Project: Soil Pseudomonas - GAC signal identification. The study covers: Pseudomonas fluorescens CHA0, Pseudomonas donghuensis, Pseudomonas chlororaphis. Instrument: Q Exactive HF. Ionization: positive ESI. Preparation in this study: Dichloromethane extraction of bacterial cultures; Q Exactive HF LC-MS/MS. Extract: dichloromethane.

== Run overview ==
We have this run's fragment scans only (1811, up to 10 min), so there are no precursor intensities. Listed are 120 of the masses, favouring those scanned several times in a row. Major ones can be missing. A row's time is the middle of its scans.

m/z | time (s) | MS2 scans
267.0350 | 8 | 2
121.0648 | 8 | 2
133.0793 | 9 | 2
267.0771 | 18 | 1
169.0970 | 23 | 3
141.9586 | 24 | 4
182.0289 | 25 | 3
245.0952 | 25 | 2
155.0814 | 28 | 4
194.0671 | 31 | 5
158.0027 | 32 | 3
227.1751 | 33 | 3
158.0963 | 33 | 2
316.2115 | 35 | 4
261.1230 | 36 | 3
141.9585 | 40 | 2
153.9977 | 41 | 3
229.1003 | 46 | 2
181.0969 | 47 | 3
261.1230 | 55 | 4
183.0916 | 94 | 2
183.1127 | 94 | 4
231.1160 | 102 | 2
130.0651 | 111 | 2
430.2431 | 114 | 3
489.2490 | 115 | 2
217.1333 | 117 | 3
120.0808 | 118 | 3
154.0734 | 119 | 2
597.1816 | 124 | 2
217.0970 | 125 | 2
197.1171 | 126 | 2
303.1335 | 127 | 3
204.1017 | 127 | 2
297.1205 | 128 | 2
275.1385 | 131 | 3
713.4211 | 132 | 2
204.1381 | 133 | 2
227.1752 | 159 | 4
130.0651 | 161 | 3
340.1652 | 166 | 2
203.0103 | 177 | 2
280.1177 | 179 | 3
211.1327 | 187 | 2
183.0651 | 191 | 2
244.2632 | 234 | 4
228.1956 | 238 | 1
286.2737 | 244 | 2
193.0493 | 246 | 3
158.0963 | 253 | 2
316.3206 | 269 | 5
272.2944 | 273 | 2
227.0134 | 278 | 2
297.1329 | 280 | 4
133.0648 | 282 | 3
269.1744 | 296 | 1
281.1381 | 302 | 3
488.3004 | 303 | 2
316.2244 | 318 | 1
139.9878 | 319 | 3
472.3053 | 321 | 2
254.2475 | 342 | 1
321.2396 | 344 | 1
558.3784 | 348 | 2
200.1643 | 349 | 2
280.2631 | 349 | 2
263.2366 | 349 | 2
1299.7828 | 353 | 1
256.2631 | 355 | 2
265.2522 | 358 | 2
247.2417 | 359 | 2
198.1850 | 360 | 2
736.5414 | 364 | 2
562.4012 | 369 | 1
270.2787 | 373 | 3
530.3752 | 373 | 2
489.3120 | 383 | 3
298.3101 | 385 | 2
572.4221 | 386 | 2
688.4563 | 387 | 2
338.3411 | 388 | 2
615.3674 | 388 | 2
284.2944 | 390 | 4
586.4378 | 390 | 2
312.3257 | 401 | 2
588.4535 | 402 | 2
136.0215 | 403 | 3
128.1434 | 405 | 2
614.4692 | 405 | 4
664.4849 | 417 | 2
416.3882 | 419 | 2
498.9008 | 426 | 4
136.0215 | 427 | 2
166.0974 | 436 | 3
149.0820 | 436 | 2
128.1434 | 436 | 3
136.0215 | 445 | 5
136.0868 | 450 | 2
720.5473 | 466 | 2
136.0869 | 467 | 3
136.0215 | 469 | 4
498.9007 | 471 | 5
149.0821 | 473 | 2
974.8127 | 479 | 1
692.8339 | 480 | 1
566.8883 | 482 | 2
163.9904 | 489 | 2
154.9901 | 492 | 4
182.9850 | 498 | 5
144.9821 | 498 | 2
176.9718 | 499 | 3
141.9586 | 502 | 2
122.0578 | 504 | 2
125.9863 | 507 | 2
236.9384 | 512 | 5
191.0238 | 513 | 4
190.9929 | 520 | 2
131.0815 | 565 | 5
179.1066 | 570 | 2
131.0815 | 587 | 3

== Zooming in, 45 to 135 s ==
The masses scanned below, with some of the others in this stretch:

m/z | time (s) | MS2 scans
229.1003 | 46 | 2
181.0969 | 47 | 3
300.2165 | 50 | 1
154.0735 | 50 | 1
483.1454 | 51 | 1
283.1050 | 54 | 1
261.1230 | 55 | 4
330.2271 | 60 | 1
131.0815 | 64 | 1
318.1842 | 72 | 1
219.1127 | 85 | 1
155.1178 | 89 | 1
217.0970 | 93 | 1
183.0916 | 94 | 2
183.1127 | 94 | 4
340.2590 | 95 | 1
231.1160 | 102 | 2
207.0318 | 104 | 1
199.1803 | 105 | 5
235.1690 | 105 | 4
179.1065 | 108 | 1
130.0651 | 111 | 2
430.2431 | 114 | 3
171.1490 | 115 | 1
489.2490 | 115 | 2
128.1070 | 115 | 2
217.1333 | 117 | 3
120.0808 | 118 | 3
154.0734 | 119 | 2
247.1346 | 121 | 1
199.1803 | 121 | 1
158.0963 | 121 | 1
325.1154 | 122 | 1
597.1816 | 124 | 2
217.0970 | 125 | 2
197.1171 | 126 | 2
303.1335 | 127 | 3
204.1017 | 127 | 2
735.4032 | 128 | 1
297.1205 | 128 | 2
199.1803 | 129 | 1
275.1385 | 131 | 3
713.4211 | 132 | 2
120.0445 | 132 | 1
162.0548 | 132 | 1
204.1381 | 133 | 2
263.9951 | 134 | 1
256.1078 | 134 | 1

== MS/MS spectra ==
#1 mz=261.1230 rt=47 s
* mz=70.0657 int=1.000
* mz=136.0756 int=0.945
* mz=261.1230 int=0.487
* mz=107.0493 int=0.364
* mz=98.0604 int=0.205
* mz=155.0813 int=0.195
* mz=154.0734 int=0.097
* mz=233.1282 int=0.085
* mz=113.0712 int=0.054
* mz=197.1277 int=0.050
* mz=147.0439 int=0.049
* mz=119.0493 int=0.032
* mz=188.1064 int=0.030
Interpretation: Putatively cyclo(tyrosyl-prolyl) (C14H16N2O3, [M+H]+): O=C1C(Cc2ccc(O)cc2)N=C(O)C2CCCN12. Belongs to Carboxylic acids and derivatives.
Peak assignments: 70.0657 = C4H8N+ pyrrolinium (proline/pyrrolidine immonium); 98.0604 = C5H8NO+; 107.0493 = C7H7O+ hydroxybenzyl; 113.0712 = C5H9N2O+; 119.0493 = C8H7O+; 136.0756 = C8H10NO+ tyrosine immonium; 147.0439 = C9H7O2+; 155.0813 = C7H11N2O2+ from *C1N=C(O)C2CCCN2C1=O; 188.1064 = C12H14NO+ loss of C2H3NO2; 233.1282 = C13H17N2O2+ loss of CO; 261.1230 = C14H17N2O3+ precursor

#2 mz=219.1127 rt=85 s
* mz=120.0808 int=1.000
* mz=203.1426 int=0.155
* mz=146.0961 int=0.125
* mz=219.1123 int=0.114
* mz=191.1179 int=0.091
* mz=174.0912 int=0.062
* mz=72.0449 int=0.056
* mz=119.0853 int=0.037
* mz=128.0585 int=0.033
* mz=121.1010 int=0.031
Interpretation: Composition C12H15N2O2+; not identified further. (p = 1.00). Likely class: Carboxylic acids and derivatives.
Chance of each structure for C12H14N2O2 [M+H]+: Cyclo(L-Phe-Ala), CC1NC(=O)C(Cc2ccccc2)NC1=O (46%); not listed (54%)
Peak assignments: 72.0449 = C3H6NO+; 120.0808 = C8H10N+ loss of C4H5NO2; 146.0961 = C10H12N+ loss of C2H3NO2; 174.0912 = C11H12NO+ loss of CH3NO; 191.1179 = C11H15N2O+ loss of CO; 219.1123 = C12H15N2O2+ precursor

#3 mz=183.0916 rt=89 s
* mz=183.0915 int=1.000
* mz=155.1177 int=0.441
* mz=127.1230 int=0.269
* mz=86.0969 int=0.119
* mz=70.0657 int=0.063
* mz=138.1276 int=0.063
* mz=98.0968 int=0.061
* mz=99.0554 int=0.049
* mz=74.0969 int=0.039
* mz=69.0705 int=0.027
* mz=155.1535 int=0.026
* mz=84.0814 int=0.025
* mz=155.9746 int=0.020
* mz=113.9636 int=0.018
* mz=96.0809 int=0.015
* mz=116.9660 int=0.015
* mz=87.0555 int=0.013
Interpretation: Best ion formula, uncertain: C12H11N2+. The call may need more than this one scan.

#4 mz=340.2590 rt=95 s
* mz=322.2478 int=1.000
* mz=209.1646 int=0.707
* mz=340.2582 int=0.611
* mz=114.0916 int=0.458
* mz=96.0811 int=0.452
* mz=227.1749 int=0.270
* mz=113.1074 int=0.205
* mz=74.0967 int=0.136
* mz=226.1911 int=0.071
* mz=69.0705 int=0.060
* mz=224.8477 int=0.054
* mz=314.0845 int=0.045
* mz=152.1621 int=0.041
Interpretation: Composition C18H34N3O3+; not identified further. (p = 0.99). Likely class: Lactams.
Peak assignments: 69.0705 = C5H9+; 74.0967 = C4H12N+; 96.0811 = C6H10N+; 113.1074 = C6H13N2+; 114.0916 = C6H12NO+; 209.1646 = C12H21N2O+; 226.1911 = C12H24N3O+; 227.1749 = C12H23N2O2+; 340.2582 = C18H34N3O3+ precursor

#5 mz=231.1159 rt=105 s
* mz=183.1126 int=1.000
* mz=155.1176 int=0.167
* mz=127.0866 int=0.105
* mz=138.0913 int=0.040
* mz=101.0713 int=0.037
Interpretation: Composition C10H19N2O2S+; not identified further. (p = 1.00). Likely class: Carboximidic acids and derivatives.
Peak assignments: 127.0866 = C6H11N2O+; 138.0913 = C8H12NO+ loss of C2H7NOS; 155.1176 = C8H15N2O+ loss of C2H4OS; 183.1126 = C9H15N2O2+ loss of CH4S

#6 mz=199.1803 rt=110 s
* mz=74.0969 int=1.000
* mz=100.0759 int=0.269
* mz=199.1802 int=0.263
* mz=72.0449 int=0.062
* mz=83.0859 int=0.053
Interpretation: C11H23N2O+; most likely C11H22N2O as [M+H]+. No structure assigned. (p = 0.96). Likely class: Organic carbonic acids and derivatives.
Chance of each structure for C11H22N2O [M+H]+: 3-cyclohexyl-1,1-diethylurea, CCN(CC)C(=O)NC1CCCCC1 (20%); not listed (80%)
Peak assignments: 72.0449 = C3H6NO+; 74.0969 = C4H12N+; 83.0859 = C6H11+; 100.0759 = C5H10NO+ loss of C6H13N; 199.1802 = C11H23N2O+ precursor

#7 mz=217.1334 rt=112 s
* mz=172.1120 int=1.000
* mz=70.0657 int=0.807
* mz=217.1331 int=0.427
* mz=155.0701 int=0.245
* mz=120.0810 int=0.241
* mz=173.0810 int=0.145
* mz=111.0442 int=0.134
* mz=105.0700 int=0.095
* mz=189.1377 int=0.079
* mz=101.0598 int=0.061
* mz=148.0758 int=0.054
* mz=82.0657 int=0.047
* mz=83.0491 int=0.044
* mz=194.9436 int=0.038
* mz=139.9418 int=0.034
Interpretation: Composition C13H17N2O+; not identified further. May be an in-source fragment. (p = 0.98).
Peak assignments: 70.0657 = C4H8N+; 82.0657 = C5H8N+; 83.0491 = C5H7O+; 105.0700 = C8H9+; 120.0810 = C8H10N+ loss of C5H7NO; 148.0758 = C9H10NO+ loss of C4H7N; 172.1120 = C12H14N+ loss of CH3NO; 217.1331 = C13H17N2O+ precursor

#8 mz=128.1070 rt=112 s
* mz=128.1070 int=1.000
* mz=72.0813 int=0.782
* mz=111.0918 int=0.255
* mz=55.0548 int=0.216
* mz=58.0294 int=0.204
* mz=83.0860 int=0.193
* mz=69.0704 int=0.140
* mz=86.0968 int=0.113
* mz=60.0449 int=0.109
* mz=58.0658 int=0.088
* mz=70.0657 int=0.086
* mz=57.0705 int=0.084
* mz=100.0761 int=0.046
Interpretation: Composition C7H14NO+; not identified further. (p = 0.97).
Peak assignments: 55.0548 = C4H7+ loss of C3H7NO; 57.0705 = C4H9+ loss of C3H5NO; 58.0294 = C2H4NO+ loss of C5H10; 58.0658 = C3H8N+ loss of C4H6O; 60.0449 = C2H6NO+ loss of C5H8; 69.0704 = C5H9+ loss of C2H5NO; 70.0657 = C4H8N+ loss of C3H6O; 72.0813 = C4H10N+ loss of C3H4O; 83.0860 = C6H11+ loss of CH3NO; 86.0968 = C5H12N+ loss of C2H2O; 100.0761 = C5H10NO+ loss of C2H4; 128.1070 = C7H14NO+ precursor

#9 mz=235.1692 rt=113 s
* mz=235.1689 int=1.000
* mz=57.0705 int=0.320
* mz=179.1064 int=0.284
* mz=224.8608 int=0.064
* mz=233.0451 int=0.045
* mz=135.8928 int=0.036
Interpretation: C15H23O2+; most likely C15H22O2 as [M+H]+. No structure assigned. (p = 0.93).
Chance of each structure for C15H22O2 [M+H]+: 3,5-Ditert-butyl-4-hydroxybenzaldehyde, CC(C)(C)c1cc(C=O)cc(C(C)(C)C)c1O (36%); 3,5-Di-tert-butylsalicylaldehyde, CC(C)(C)c1cc(C=O)c(O)c(C(C)(C)C)c1 (7%); not listed (57%)
Peak assignments: 57.0705 = C4H9+; 179.1064 = C11H15O2+ loss of C4H8; 235.1689 = C15H23O2+ precursor

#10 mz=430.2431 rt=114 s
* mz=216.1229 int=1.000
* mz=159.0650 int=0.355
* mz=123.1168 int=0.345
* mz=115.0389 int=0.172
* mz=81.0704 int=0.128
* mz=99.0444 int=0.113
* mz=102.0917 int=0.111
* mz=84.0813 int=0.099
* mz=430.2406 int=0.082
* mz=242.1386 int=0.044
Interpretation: C21H36NO8+; most likely C21H35NO8 as [M+H]+. No structure assigned. (p = 0.98). Likely class: Carboxylic acids and derivatives.
Chance of each structure for C21H35NO8 [M+H]+: COC(=O)CCC(=O)OCCN1C(C)(C)CC(OC(=O)CCC(=O)OC)CC1(C)C (62%); not listed (38%)
Peak assignments: 81.0704 = C6H9+; 84.0813 = C5H10N+; 99.0444 = C5H7O2+; 102.0917 = C5H12NO+; 115.0389 = C5H7O3+; 123.1168 = C9H15+; 159.0650 = C7H11O4+; 216.1229 = C10H18NO4+; 242.1386 = C12H20NO4+; 430.2406 = C21H36NO8+ precursor

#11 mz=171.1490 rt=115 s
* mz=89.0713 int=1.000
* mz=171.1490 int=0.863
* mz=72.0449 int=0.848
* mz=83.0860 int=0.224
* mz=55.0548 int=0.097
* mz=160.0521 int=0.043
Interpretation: C9H19N2O+; most likely C9H18N2O as [M+H]+. No structure assigned. (p = 0.90).
Chance of each structure for C9H18N2O [M+H]+: 3-Cyclohexyl-1,1-dimethylurea, CN(C)C(=O)NC1CCCCC1 (28%); not listed (72%)
Peak assignments: 55.0548 = C4H7+; 72.0449 = C3H6NO+ loss of C6H13N; 83.0860 = C6H11+ loss of C3H8N2O; 89.0713 = C3H9N2O+ loss of C6H10; 171.1490 = C9H19N2O+ precursor

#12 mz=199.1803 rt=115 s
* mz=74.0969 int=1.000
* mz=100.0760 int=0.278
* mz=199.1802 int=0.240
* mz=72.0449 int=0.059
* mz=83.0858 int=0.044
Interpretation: C11H23N2O+; most likely C11H22N2O as [M+H]+. No structure assigned. (p = 0.96). Likely class: Organic carbonic acids and derivatives.
Chance of each structure for C11H22N2O [M+H]+: 3-cyclohexyl-1,1-diethylurea, CCN(CC)C(=O)NC1CCCCC1 (20%); not listed (80%)
Peak assignments: 72.0449 = C3H6NO+; 74.0969 = C4H12N+; 83.0858 = C6H11+; 100.0760 = C5H10NO+ loss of C6H13N; 199.1802 = C11H23N2O+ precursor

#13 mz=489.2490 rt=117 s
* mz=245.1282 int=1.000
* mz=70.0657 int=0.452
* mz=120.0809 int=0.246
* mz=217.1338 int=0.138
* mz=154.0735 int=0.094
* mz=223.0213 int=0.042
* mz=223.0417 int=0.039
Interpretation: Composition C28H33N4O4+; not identified further. (p = 1.00). Likely class: Carboxylic acids and derivatives.
Peak assignments: 70.0657 = C4H8N+; 120.0809 = C8H10N+; 217.1338 = C13H17N2O+; 245.1282 = C14H17N2O2+

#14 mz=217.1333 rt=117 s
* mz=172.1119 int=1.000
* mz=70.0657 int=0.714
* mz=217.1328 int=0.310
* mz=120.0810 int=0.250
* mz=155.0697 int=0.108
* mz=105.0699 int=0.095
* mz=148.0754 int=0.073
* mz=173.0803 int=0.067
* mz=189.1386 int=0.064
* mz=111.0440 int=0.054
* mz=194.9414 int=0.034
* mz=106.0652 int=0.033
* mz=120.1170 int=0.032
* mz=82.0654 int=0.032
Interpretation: Composition C13H17N2O+; not identified further. May be an in-source fragment. (p = 1.00).
Peak assignments: 70.0657 = C4H8N+; 105.0699 = C8H9+; 120.0810 = C8H10N+ loss of C5H7NO; 148.0754 = C9H10NO+ loss of C4H7N; 172.1119 = C12H14N+ loss of CH3NO; 189.1386 = C12H17N2+ loss of CO; 217.1328 = C13H17N2O+ precursor

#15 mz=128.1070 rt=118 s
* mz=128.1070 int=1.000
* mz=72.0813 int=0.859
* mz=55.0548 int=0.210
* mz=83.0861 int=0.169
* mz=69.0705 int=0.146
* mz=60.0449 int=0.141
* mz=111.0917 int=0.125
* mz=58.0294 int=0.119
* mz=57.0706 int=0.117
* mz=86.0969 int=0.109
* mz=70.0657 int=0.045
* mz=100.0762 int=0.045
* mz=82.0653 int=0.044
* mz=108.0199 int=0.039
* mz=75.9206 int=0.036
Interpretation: Composition C7H14NO+; not identified further. (p = 0.97).
Peak assignments: 55.0548 = C4H7+ loss of C3H7NO; 57.0706 = C4H9+ loss of C3H5NO; 58.0294 = C2H4NO+ loss of C5H10; 60.0449 = C2H6NO+ loss of C5H8; 69.0705 = C5H9+ loss of C2H5NO; 70.0657 = C4H8N+ loss of C3H6O; 72.0813 = C4H10N+ loss of C3H4O; 82.0653 = C5H8N+ loss of C2H6O; 83.0861 = C6H11+ loss of CH3NO; 86.0969 = C5H12N+ loss of C2H2O; 100.0762 = C5H10NO+ loss of C2H4; 128.1070 = C7H14NO+ precursor

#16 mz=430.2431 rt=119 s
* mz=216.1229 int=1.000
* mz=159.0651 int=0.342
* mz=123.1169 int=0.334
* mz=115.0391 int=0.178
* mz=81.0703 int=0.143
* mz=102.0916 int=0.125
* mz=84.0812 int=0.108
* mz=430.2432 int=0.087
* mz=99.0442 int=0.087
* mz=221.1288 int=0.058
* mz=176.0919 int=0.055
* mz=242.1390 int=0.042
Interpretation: Composition C21H36NO8+; not identified further. (p = 0.99). Likely class: Carboxylic acids and derivatives.
Peak assignments: 81.0703 = C6H9+; 84.0812 = C5H10N+; 99.0442 = C5H7O2+; 102.0916 = C5H12NO+; 115.0391 = C5H7O3+; 123.1169 = C9H15+; 159.0651 = C7H11O4+; 176.0919 = C7H14NO4+; 216.1229 = C10H18NO4+; 242.1390 = C12H20NO4+; 430.2432 = C21H36NO8+ precursor

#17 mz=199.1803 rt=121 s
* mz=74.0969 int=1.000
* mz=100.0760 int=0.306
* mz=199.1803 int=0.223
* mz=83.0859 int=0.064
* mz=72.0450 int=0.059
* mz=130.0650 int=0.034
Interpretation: C11H23N2O+; most likely C11H22N2O as [M+H]+. No structure assigned. (p = 0.96). Likely class: Organic carbonic acids and derivatives.
Chance of each structure for C11H22N2O [M+H]+: 3-cyclohexyl-1,1-diethylurea, CCN(CC)C(=O)NC1CCCCC1 (20%); not listed (80%)
Peak assignments: 72.0450 = C3H6NO+; 74.0969 = C4H12N+; 83.0859 = C6H11+; 100.0760 = C5H10NO+ loss of C6H13N; 199.1803 = C11H23N2O+ precursor

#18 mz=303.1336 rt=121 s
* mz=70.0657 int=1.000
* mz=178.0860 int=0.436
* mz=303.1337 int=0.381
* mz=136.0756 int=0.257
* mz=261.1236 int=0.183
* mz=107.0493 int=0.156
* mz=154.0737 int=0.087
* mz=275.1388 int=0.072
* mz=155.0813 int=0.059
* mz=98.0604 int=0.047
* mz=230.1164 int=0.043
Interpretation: C16H19N2O4+; most likely C16H18N2O4 as [M+H]+. No structure assigned. (p = 1.00). Likely class: Carboxylic acids and derivatives.
Chance of each structure for C16H18N2O4 [M+H]+: CC(=O)Oc1ccc(CC2NC(=O)C3CCCN3C2=O)cc1 (in silico) (22%); not listed (78%)
Peak assignments: 70.0657 = C4H8N+; 98.0604 = C5H8NO+; 107.0493 = C7H7O+; 136.0756 = C8H10NO+; 155.0813 = C7H11N2O2+; 178.0860 = C10H12NO2+; 261.1236 = C14H17N2O3+ loss of C2H2O; 275.1388 = C15H19N2O3+ loss of CO; 303.1337 = C16H19N2O4+ precursor

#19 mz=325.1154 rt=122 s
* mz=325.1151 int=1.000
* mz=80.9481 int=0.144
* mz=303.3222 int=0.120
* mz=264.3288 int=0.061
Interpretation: Comes out with scan 18, and the two masses fit one molecule, C16H18N2O4, as [M+H]+ there and [M+Na]+ here. The ion is then C16H18N2NaO4+.

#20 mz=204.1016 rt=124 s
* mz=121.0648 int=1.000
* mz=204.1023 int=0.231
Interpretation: Composition C12H14NO2+; not identified further. (p = 0.99).
Peak assignments: 121.0648 = C8H9O+ loss of C4H5NO; 204.1023 = C12H14NO2+ precursor

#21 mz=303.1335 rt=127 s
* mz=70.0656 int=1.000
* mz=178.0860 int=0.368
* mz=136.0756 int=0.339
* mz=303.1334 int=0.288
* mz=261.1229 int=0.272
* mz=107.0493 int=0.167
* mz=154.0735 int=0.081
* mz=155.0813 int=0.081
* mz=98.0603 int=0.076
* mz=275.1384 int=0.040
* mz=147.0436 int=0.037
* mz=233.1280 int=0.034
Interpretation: C16H19N2O4+; most likely C16H18N2O4 as [M+H]+. No structure assigned. (p = 1.00). Likely class: Carboxylic acids and derivatives.
Chance of each structure for C16H18N2O4 [M+H]+: CC(=O)Oc1ccc(CC2NC(=O)C3CCCN3C2=O)cc1 (in silico) (22%); not listed (78%)
Peak assignments: 70.0656 = C4H8N+; 98.0603 = C5H8NO+; 107.0493 = C7H7O+; 136.0756 = C8H10NO+; 155.0813 = C7H11N2O2+; 178.0860 = C10H12NO2+; 261.1229 = C14H17N2O3+ loss of C2H2O; 275.1384 = C15H19N2O3+ loss of CO; 303.1334 = C16H19N2O4+ precursor

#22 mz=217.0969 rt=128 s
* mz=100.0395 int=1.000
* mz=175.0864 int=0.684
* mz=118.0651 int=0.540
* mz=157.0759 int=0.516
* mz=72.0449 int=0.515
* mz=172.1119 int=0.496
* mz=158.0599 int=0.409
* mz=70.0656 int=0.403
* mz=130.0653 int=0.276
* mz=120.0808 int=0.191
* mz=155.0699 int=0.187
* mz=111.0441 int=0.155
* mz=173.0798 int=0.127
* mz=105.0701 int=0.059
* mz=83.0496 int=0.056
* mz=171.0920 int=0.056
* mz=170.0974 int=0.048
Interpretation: C12H13N2O2+; most likely C12H12N2O2 as [M+H]+. No structure assigned. (p = 0.99).
Chance of each structure for C12H12N2O2 [M+H]+: N-Acetyl-beta-oxotryptamine, CC(=O)NCC(=O)c1c[nH]c2ccccc12 (41%); not listed (59%)
Peak assignments: 70.0656 = C4H8N+; 72.0449 = C3H6NO+; 83.0496 = C5H7O+; 100.0395 = C4H6NO2+; 105.0701 = C8H9+; 111.0441 = C6H7O2+; 118.0651 = C8H8N+ loss of C4H5NO2; 120.0808 = C8H10N+ loss of C4H3NO2; 130.0653 = C9H8N+ loss of C3H5NO2; 157.0759 = C10H9N2+ loss of C2H4O2; 158.0599 = C10H8NO+ loss of C2H5NO; 171.0920 = C11H11N2+ loss of CH2O2; 175.0864 = C10H11N2O+ loss of C2H2O

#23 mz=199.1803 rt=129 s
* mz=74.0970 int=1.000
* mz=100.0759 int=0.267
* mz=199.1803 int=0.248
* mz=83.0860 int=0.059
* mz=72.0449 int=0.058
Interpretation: C11H23N2O+; most likely C11H22N2O as [M+H]+. No structure assigned. (p = 0.96). Likely class: Organic carbonic acids and derivatives.
Chance of each structure for C11H22N2O [M+H]+: 3-cyclohexyl-1,1-diethylurea, CCN(CC)C(=O)NC1CCCCC1 (20%); not listed (80%)
Peak assignments: 72.0449 = C3H6NO+; 74.0970 = C4H12N+; 83.0860 = C6H11+; 100.0759 = C5H10NO+ loss of C6H13N; 199.1803 = C11H23N2O+ precursor

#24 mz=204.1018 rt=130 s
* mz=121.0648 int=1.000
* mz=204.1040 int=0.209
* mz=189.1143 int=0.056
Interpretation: Composition C12H14NO2+; not identified further. (p = 0.99).
Peak assignments: 121.0648 = C8H9O+ loss of C4H5NO; 204.1040 = C12H14NO2+ precursor

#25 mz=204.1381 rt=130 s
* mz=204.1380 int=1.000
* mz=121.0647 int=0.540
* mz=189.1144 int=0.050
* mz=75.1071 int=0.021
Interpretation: Composition C13H18NO+; not identified further. (p = 0.96).
Peak assignments: 121.0647 = C8H9O+ loss of C5H9N; 204.1380 = C13H18NO+ precursor

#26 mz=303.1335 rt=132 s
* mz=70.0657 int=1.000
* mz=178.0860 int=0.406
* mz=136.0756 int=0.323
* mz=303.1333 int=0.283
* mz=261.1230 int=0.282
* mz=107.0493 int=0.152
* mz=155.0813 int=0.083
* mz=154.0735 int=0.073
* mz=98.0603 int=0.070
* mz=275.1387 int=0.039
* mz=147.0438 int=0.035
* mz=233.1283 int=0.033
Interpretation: C16H19N2O4+; most likely C16H18N2O4 as [M+H]+. No structure assigned. (p = 1.00). Likely class: Carboxylic acids and derivatives.
Chance of each structure for C16H18N2O4 [M+H]+: CC(=O)Oc1ccc(CC2NC(=O)C3CCCN3C2=O)cc1 (in silico) (22%); not listed (78%)
Peak assignments: 70.0657 = C4H8N+; 98.0603 = C5H8NO+; 107.0493 = C7H7O+; 136.0756 = C8H10NO+; 155.0813 = C7H11N2O2+; 178.0860 = C10H12NO2+; 261.1230 = C14H17N2O3+ loss of C2H2O; 303.1333 = C16H19N2O4+ precursor

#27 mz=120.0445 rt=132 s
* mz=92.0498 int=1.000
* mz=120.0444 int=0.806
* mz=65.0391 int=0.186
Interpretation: [M+H-H2O]+ of C7H7NO2; probably 2-Aminobenzoic acid, Nc1ccccc1C(=O)O or a near isomer. (p = 0.74).
Chance of each structure for C7H7NO2 [M+H-H2O]+: 2-Aminobenzoic acid, Nc1ccccc1C(=O)O (47%); not listed (53%)
Peak assignments: 65.0391 = C5H5+ loss of C2HNO; 92.0498 = C6H6N+ loss of CO; 120.0444 = C7H6NO+ precursor

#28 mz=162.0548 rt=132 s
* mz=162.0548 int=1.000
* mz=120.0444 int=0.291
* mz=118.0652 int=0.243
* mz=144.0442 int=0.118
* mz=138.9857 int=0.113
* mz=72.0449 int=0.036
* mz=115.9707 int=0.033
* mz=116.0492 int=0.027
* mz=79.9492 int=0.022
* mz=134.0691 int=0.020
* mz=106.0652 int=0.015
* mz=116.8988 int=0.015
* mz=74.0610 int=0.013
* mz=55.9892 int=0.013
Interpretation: Composition C9H8NO2+; not identified further. (p = 1.00).
Peak assignments: 106.0652 = C7H8N+ loss of C2O2; 116.0492 = C8H6N+ loss of CH2O2; 118.0652 = C8H8N+ loss of CO2; 120.0444 = C7H6NO+ loss of C2H2O; 144.0442 = C9H6NO+ loss of H2O; 162.0548 = C9H8NO2+ precursor

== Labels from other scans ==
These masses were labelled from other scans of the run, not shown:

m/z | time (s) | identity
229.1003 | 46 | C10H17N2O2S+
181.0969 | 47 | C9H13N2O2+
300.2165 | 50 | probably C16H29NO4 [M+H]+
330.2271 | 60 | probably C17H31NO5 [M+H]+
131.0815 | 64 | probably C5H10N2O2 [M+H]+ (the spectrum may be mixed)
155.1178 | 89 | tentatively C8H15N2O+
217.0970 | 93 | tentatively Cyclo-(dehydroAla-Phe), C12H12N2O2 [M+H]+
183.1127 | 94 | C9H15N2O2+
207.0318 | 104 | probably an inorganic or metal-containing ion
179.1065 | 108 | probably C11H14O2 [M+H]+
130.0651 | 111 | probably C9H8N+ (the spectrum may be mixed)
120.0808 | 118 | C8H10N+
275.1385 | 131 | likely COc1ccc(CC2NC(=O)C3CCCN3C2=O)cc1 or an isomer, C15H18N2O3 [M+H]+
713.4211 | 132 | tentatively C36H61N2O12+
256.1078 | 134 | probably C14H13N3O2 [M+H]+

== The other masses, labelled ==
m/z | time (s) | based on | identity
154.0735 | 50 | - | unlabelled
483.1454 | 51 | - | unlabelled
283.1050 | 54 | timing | probably [M+Na]+ of the molecule that gives 261.1230 (putatively cyclo(tyrosyl-prolyl))
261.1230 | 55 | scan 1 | putatively cyclo(tyrosyl-prolyl), C14H16N2O3 [M+H]+
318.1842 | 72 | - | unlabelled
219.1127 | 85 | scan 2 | C12H15N2O2+
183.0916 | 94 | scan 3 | tentatively C12H11N2+
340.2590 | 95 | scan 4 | C18H34N3O3+
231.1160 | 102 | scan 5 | C10H19N2O2S+
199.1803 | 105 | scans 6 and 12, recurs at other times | probably C11H22N2O [M+H]+ (perhaps background, or a peak's tail)
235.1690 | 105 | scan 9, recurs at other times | probably C15H22O2 [M+H]+ (perhaps background, or a peak's tail)
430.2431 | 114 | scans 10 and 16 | probably C21H35NO8 [M+H]+
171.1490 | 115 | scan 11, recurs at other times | probably C9H18N2O [M+H]+ (perhaps background, or a peak's tail)
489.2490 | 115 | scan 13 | C28H33N4O4+
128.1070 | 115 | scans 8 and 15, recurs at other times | C7H14NO+ (perhaps background, or a peak's tail)
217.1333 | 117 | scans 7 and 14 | C13H17N2O+
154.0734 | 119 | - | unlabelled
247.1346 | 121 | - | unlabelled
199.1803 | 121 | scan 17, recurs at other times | probably C11H22N2O [M+H]+ (perhaps background, or a peak's tail)
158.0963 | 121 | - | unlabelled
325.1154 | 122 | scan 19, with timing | probably [M+Na]+ of the molecule that gives 303.1335 (C16H18N2O4)
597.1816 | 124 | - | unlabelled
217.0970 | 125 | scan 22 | probably C12H12N2O2 [M+H]+
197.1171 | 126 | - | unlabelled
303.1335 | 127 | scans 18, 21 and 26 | probably C16H18N2O4 [M+H]+
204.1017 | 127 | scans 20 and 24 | C12H14NO2+
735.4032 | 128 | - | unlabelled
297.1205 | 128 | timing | probably [M+Na]+ of the molecule that gives 275.1385 (likely COc1ccc(CC2NC(=O)C3CCCN3C2=O)cc1 or an isomer)
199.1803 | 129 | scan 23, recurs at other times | probably C11H22N2O [M+H]+ (perhaps background, or a peak's tail)
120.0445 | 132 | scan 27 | likely 2-Aminobenzoic acid or an isomer, C7H7NO2 [M+H-H2O]+
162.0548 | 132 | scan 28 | C9H8NO2+
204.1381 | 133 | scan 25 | C13H18NO+
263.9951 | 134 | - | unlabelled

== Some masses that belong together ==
- At 55 s, 2 masses probably come from one molecule, putatively cyclo(tyrosyl-prolyl) (C14H16N2O3): 261.1230 [M+H]+ and 283.1050 [M+Na]+.
- At 127 s, 2 masses probably come from one molecule, C16H18N2O4: 303.1335 [M+H]+ and 325.1154 [M+Na]+.
- At 131 s, 2 masses probably come from one molecule, likely COc1ccc(CC2NC(=O)C3CCCN3C2=O)cc1 or an isomer (C15H18N2O3): 275.1385 [M+H]+ and 297.1205 [M+Na]+.